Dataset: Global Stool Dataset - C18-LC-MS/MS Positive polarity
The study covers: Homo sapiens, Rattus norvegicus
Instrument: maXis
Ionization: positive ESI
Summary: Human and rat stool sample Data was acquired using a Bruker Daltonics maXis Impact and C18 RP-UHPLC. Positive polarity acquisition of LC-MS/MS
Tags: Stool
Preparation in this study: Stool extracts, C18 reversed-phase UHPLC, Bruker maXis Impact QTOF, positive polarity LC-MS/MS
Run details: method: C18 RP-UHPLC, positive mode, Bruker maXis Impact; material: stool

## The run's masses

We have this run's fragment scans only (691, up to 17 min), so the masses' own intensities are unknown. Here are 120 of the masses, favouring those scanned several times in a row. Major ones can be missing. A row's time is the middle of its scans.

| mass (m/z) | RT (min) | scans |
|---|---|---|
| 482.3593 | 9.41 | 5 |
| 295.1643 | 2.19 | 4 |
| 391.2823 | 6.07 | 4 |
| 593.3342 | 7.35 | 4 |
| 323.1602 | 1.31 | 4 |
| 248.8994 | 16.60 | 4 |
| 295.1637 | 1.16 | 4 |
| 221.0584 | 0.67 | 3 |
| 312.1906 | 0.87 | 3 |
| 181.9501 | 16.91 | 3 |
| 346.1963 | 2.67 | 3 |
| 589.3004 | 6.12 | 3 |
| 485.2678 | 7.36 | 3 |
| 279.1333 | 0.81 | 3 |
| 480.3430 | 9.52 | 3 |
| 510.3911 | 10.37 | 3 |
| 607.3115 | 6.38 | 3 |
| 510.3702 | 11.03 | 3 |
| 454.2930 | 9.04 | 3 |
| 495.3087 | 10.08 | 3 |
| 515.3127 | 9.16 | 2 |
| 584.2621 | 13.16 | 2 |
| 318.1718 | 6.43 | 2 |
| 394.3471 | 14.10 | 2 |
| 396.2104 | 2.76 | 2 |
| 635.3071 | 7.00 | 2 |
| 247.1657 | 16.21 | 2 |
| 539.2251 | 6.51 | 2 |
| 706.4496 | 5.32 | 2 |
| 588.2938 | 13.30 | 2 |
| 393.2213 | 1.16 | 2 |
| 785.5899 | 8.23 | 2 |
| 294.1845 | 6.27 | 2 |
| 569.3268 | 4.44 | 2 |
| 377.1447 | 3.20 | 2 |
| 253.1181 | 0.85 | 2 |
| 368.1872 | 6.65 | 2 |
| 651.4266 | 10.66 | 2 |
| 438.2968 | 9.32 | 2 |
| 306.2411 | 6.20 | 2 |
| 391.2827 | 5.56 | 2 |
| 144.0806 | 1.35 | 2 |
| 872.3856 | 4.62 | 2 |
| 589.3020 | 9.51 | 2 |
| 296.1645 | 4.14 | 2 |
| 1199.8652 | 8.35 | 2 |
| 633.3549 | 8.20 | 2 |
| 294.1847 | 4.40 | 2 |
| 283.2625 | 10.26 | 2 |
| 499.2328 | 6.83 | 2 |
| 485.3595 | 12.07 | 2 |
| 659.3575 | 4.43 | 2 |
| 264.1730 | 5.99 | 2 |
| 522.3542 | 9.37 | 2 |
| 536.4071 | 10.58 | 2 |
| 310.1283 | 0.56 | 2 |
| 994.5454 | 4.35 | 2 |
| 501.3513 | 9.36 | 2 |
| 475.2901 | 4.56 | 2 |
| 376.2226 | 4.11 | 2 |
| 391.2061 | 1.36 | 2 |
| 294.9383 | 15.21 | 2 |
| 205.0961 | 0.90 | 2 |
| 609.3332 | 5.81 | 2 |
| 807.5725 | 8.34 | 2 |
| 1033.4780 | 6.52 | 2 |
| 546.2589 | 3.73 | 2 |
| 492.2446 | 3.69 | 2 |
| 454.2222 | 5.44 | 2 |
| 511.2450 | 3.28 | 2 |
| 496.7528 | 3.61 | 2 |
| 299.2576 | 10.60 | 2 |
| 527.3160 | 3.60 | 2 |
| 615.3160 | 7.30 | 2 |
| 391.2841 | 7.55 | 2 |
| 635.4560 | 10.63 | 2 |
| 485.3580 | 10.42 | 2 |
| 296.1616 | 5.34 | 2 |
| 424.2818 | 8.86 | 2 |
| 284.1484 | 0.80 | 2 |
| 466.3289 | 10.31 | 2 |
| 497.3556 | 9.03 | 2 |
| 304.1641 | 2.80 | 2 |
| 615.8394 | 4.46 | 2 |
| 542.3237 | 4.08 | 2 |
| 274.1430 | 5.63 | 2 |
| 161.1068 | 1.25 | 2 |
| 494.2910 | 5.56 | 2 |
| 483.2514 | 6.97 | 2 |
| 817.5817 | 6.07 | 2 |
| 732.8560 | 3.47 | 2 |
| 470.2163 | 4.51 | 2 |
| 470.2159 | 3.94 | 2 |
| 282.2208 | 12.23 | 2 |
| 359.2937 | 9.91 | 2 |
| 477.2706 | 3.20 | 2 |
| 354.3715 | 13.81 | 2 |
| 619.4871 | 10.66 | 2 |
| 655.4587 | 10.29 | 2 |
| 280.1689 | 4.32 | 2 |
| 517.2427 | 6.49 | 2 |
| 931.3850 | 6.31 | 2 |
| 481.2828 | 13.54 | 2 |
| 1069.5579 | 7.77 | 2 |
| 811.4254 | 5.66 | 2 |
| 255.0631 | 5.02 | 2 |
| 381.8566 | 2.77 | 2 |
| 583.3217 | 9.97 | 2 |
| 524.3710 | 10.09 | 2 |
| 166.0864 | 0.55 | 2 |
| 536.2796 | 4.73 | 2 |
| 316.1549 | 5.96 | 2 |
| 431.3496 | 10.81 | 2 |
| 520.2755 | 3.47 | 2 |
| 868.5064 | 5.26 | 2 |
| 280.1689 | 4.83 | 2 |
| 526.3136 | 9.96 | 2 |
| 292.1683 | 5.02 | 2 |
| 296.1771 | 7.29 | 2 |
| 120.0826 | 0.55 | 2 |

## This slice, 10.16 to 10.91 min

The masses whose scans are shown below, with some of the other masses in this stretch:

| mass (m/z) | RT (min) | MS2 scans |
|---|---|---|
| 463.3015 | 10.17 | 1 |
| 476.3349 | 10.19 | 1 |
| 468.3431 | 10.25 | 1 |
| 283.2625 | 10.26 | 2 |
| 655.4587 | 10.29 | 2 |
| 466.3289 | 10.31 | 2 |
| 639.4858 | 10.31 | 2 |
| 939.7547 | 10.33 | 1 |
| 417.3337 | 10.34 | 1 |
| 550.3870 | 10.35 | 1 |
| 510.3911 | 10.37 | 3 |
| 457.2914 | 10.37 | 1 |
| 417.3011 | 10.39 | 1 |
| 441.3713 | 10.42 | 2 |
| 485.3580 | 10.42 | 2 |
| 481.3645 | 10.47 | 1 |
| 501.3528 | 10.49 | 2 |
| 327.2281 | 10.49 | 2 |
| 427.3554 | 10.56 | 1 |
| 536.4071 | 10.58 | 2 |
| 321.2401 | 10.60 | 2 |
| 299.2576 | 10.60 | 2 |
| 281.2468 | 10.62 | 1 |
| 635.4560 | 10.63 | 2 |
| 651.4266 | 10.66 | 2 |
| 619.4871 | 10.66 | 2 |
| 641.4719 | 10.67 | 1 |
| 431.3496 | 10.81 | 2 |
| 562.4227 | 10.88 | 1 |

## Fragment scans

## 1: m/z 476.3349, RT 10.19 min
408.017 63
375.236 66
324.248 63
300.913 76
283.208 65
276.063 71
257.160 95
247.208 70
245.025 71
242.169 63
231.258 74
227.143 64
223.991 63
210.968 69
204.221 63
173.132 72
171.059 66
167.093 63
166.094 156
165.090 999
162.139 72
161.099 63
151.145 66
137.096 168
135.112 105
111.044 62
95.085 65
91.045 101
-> Ion formula probably C28H46NO5+.
Assigned peaks:
m/z 95.085 C7H11+
m/z 111.044 C6H7O2+
m/z 137.096 C9H13O+
m/z 165.090 C10H13O2+
m/z 173.132 C13H17+
m/z 227.143 C16H19O+

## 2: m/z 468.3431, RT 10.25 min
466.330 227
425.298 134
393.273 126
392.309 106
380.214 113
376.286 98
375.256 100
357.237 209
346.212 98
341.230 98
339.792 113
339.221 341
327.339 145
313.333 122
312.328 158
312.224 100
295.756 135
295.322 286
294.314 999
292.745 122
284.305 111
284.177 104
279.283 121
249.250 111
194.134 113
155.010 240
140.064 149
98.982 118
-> Ion formula probably C23H51NO6P+.
Assigned peaks:
m/z 155.010 C3H8O5P+
m/z 294.314 C20H40N+
m/z 357.237 C16H38O6P+
m/z 393.273 C20H42O5P+ loss of C3H9NO
m/z 425.298 C21H46O6P+ loss of C2H5N

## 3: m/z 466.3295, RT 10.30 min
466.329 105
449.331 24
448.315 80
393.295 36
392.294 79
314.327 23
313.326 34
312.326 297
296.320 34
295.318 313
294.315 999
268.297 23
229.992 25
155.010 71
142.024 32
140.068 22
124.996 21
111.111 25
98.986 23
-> A weak lead: LPE O-18:1, C23H48NO6P, [M+H]+. This scan alone may not settle the call.
Assigned peaks:
m/z 155.010 C3H8O5P+
m/z 294.315 C20H40N+
m/z 312.326 C20H42NO+
m/z 448.315 C23H47NO5P+ loss of H2O
m/z 466.329 C23H49NO6P+ precursor

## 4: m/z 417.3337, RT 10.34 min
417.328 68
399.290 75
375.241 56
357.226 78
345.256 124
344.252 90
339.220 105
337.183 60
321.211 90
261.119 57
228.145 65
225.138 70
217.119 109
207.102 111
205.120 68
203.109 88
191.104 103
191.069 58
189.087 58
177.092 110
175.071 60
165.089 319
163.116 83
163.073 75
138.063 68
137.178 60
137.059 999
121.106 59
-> Likely formula C27H44O3 ([M+H]+, ion C27H45O3+). This scan alone may not settle the call.
Assigned peaks:
m/z 137.059 C8H9O2+
m/z 165.089 C10H13O2+
m/z 191.069 C11H11O3+
m/z 207.102 C12H15O3+

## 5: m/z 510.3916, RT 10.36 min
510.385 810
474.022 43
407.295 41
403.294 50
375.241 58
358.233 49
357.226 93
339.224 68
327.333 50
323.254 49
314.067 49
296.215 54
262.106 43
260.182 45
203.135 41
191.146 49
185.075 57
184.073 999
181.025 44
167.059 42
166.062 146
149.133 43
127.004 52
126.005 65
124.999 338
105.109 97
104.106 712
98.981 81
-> Fragments with one fitting formula: 104.106 C5H14NO+. Often a marker: 104.106 (choline); isomers are possible. No confident formula. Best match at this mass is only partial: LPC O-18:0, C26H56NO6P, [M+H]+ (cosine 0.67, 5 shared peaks).

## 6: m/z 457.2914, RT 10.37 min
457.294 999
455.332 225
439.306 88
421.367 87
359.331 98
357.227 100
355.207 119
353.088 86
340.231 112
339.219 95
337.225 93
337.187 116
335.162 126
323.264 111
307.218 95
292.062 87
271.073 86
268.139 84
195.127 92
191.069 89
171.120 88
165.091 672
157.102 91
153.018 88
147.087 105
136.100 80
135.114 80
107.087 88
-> No confident formula. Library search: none.

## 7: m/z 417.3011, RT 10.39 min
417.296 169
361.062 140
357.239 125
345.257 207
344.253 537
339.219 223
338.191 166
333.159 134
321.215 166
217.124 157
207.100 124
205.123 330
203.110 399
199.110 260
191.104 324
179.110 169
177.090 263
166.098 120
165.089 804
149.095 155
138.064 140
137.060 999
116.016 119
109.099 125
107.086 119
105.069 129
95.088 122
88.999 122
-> Ion formula probably C26H41O4+. This scan alone may not settle the call. Some main peaks are unassigned, so the spectrum may be mixed.

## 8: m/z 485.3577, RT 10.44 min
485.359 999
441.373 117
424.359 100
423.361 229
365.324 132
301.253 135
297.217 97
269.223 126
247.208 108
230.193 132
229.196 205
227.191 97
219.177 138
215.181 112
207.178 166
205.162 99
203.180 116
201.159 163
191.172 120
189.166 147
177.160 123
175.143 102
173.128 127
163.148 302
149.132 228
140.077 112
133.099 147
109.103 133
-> Ion formula probably C31H49O4+. This scan alone may not settle the call.

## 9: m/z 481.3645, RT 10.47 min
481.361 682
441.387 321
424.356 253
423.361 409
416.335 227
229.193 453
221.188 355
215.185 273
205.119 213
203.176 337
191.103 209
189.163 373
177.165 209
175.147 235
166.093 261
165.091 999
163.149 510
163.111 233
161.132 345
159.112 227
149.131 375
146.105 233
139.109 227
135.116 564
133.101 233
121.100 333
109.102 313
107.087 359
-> Likely formula C30H50O3 ([M+Na]+, ion C30H50NaO3+). This scan alone may not settle the call.
Assigned peaks:
m/z 121.100 C9H13+
m/z 133.101 C10H13+
m/z 135.116 C10H15+
m/z 139.109 C7H16NaO+
m/z 149.131 C11H17+
m/z 161.132 C12H17+
m/z 163.111 C11H15O+
m/z 165.091 C10H13O2+
m/z 175.147 C13H19+
m/z 189.163 C14H21+
m/z 191.103 C10H16NaO2+
m/z 205.119 C11H18NaO2+
m/z 423.361 C30H47O+
m/z 481.361 C30H50NaO3+ precursor

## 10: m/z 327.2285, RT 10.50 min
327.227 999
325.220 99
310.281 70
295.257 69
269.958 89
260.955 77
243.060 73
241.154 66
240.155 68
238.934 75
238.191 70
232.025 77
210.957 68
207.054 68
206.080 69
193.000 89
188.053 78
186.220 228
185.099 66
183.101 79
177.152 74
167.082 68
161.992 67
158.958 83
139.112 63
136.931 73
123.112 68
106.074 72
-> Ion formula probably C20H32NaO2+. This scan alone may not settle the call.

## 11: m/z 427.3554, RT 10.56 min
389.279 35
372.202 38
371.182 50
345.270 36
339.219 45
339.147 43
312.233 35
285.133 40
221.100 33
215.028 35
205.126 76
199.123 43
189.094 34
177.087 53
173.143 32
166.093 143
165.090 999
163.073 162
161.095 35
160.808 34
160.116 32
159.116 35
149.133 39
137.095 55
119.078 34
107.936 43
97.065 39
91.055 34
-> Likely formula C29H46O2 ([M+H]+, ion C29H47O2+). Likely class: Prenol lipids.
Assigned peaks:
m/z 137.095 C9H13O+
m/z 165.090 C10H13O2+

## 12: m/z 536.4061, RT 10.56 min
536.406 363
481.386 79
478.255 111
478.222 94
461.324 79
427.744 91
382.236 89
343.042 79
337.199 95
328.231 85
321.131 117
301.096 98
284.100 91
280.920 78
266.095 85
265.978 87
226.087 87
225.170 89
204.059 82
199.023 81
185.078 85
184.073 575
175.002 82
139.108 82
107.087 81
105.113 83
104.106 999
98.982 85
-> Ion formula probably C28H59NO6P+.
Assigned peaks:
m/z 104.106 C5H14NO+
m/z 184.073 C5H15NO4P+
m/z 382.236 C17H37NO6P+
m/z 536.406 C28H59NO6P+ precursor
Chance of each structure for C28H58NO6P [M+H]+:
CCCCCCCCCCCCCCCCCCOCC(CP(=O)([O-])OCC[N+](C)(C)C)OC(C)=O 15%
not listed 85%

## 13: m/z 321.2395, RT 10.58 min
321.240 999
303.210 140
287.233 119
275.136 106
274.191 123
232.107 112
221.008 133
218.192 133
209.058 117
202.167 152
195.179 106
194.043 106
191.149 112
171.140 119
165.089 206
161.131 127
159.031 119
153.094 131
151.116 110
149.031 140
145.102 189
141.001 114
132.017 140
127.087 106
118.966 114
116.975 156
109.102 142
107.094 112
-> Ion formula probably C20H33O3+. This scan alone may not settle the call. Some main peaks are unassigned, so the spectrum may be mixed.

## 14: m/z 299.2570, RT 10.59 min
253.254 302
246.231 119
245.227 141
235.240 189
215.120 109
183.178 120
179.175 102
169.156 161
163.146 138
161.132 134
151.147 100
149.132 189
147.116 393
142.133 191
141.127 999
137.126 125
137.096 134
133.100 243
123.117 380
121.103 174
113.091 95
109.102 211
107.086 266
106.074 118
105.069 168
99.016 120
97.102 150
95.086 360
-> Ion formula probably C18H35O3+.
Assigned peaks:
m/z 95.086 C7H11+
m/z 97.102 C7H13+
m/z 105.069 C8H9+
m/z 107.086 C8H11+
m/z 123.117 C9H15+
m/z 133.100 C10H13+
m/z 137.096 C9H13O+
m/z 141.127 C9H17O+
m/z 147.116 C11H15+
m/z 149.132 C11H17+
m/z 151.147 C11H19+
m/z 161.132 C12H17+
m/z 235.240 C17H31+ loss of CH2O2 + H2O
m/z 245.227 C18H29+ loss of 3 H2O

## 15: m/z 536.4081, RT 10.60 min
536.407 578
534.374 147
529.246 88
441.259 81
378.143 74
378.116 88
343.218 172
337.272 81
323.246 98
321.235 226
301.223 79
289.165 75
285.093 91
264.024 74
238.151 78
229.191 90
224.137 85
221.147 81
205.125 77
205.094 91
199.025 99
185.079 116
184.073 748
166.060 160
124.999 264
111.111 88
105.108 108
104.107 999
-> Probably LPC O-20:1, C28H58NO6P, as [M+H]+.
Assigned peaks:
m/z 104.107 C5H14NO+
m/z 124.999 C2H6O4P+
m/z 184.073 C5H15NO4P+
m/z 536.407 C28H59NO6P+ precursor

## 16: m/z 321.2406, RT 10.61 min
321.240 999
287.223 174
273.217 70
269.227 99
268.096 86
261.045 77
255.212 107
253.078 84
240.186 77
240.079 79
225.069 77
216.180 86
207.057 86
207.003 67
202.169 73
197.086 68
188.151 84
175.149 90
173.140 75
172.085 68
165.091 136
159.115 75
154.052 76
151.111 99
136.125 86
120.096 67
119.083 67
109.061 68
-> Composition C20H33O3+; not identified further. This scan alone may not settle the call.

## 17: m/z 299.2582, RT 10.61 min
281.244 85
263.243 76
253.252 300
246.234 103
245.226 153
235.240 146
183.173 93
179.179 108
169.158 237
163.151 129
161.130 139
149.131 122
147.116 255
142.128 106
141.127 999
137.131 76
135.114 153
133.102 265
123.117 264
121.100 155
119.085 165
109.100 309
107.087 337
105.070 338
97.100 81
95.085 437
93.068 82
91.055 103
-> Ion formula probably C18H35O3+. Likely class: Fatty Acyls.
Assigned peaks:
m/z 91.055 C7H7+
m/z 95.085 C7H11+
m/z 97.100 C7H13+
m/z 105.070 C8H9+
m/z 109.100 C8H13+
m/z 119.085 C9H11+
m/z 121.100 C9H13+
m/z 123.117 C9H15+
m/z 137.131 C10H17+
m/z 141.127 C9H17O+
m/z 147.116 C11H15+
m/z 149.131 C11H17+
m/z 169.158 C11H21O+
m/z 179.179 C13H23+
m/z 183.173 C12H23O+
m/z 235.240 C17H31+ loss of CH2O2 + H2O
m/z 245.226 C18H29+ loss of 3 H2O
m/z 246.234 C18H30+•
m/z 253.252 C17H33O+ loss of CH2O2

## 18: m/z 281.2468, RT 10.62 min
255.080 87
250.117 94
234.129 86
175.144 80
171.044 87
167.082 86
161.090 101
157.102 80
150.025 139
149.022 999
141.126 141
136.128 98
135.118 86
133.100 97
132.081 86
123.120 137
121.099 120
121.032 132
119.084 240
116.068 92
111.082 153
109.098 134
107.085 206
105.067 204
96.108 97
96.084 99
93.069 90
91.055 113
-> Ion formula probably C18H33O2+. Some main peaks are unassigned, so the spectrum may be mixed.

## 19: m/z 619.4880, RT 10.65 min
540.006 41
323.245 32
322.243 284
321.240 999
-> Ion formula probably C36H68NaO6+.

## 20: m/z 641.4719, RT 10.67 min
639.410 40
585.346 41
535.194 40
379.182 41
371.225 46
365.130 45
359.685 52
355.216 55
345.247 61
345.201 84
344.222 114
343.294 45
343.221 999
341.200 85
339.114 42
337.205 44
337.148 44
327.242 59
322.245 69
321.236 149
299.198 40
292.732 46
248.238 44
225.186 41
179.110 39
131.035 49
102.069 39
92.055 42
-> Ion formula probably C38H66NaO6+.
Assigned peaks:
m/z 225.186 C14H25O2+
m/z 343.221 C20H32NaO3+
m/z 343.294 C22H40NaO+
m/z 345.201 C19H30NaO4+

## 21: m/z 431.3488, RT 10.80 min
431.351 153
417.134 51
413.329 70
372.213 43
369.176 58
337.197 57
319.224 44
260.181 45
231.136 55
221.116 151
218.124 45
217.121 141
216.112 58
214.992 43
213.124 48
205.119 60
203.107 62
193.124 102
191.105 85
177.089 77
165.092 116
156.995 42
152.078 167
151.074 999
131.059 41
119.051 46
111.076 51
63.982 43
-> Likely formula C28H46O3 ([M+H]+, ion C28H47O3+). This scan alone may not settle the call.
Assigned peaks:
m/z 151.074 C9H11O2+
m/z 177.089 C11H13O2+
m/z 191.105 C12H15O2+
m/z 203.107 C13H15O2+
m/z 217.121 C14H17O2+
m/z 221.116 C13H17O3+
m/z 231.136 C15H19O2+
m/z 319.224 C20H31O3+
m/z 431.351 C28H47O3+ precursor
Chance of each structure for C28H46O3 [M+H]+:
Cc1c(O)cc2c(c1C)OC(C)(C(=O)CCC(C)CCCC(C)CCCC(C)C)CC2 (in silico) 7%
Cc1c(O)cc2c(c1C)OC(C)(CCCC(C)CCCC(C)CCCC(C)C)CC2=O 4%
not listed 89%

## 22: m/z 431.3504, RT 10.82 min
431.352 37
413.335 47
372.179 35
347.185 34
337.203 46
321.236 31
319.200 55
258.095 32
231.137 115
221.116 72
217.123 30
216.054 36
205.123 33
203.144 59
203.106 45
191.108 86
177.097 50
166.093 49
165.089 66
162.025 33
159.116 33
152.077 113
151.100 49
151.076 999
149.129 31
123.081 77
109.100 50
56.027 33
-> Ion formula probably C28H47O3+. This scan alone may not settle the call.
Assigned peaks:
m/z 109.100 C8H13+
m/z 123.081 C8H11O+
m/z 151.076 C9H11O2+
m/z 203.106 C13H15O2+
m/z 221.116 C13H17O3+
m/z 231.137 C15H19O2+
m/z 431.352 C28H47O3+ precursor

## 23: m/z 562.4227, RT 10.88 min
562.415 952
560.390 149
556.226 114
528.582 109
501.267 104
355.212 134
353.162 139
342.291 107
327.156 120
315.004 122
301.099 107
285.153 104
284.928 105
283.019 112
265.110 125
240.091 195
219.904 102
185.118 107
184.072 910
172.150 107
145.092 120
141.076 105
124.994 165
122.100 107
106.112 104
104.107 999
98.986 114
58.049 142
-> Fragments with one fitting formula: 104.107 C5H14NO+. Often a marker: 104.107 (choline); isomers are possible. Tentative formulas, best first: C30H61NO6P+, score 0.23. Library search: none.

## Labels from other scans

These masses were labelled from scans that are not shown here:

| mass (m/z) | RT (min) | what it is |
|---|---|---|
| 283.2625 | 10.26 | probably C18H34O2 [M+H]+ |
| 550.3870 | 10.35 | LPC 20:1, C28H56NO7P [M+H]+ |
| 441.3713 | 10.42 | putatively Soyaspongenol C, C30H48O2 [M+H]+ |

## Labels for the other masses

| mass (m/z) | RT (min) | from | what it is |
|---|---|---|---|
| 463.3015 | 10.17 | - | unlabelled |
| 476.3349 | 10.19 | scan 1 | tentatively C28H46NO5+ |
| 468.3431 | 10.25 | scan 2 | tentatively C23H51NO6P+ |
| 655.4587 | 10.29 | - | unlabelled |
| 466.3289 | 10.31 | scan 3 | tentatively LPE O-18:1, C23H48NO6P [M+H]+ |
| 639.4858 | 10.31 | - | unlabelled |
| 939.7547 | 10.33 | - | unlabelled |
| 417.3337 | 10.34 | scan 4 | probably C27H44O3 [M+H]+ |
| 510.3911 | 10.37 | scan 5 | unlabelled |
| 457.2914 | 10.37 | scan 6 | unlabelled |
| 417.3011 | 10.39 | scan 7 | tentatively C26H41O4+ (the spectrum may be mixed) |
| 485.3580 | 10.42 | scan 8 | tentatively C31H49O4+ |
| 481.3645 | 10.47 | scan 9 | probably C30H50O3 [M+Na]+ |
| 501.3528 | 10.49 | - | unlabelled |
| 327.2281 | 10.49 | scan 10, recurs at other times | tentatively C20H32NaO2+ (perhaps background, or a peak's tail) |
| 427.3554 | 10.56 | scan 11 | probably C29H46O2 [M+H]+ |
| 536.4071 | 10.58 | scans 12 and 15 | likely LPC O-20:1, C28H58NO6P [M+H]+ |
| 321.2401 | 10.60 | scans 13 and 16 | tentatively C20H33O3+ (the spectrum may be mixed) |
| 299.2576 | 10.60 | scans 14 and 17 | tentatively C18H35O3+ |
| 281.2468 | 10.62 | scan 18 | tentatively C18H33O2+ (the spectrum may be mixed) |
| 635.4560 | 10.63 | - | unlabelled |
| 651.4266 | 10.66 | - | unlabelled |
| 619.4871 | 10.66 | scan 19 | tentatively C36H68NaO6+ |
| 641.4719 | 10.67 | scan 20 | tentatively C38H66NaO6+ |
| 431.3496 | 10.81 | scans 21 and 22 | probably C28H46O3 [M+H]+ |
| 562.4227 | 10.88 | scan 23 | unlabelled |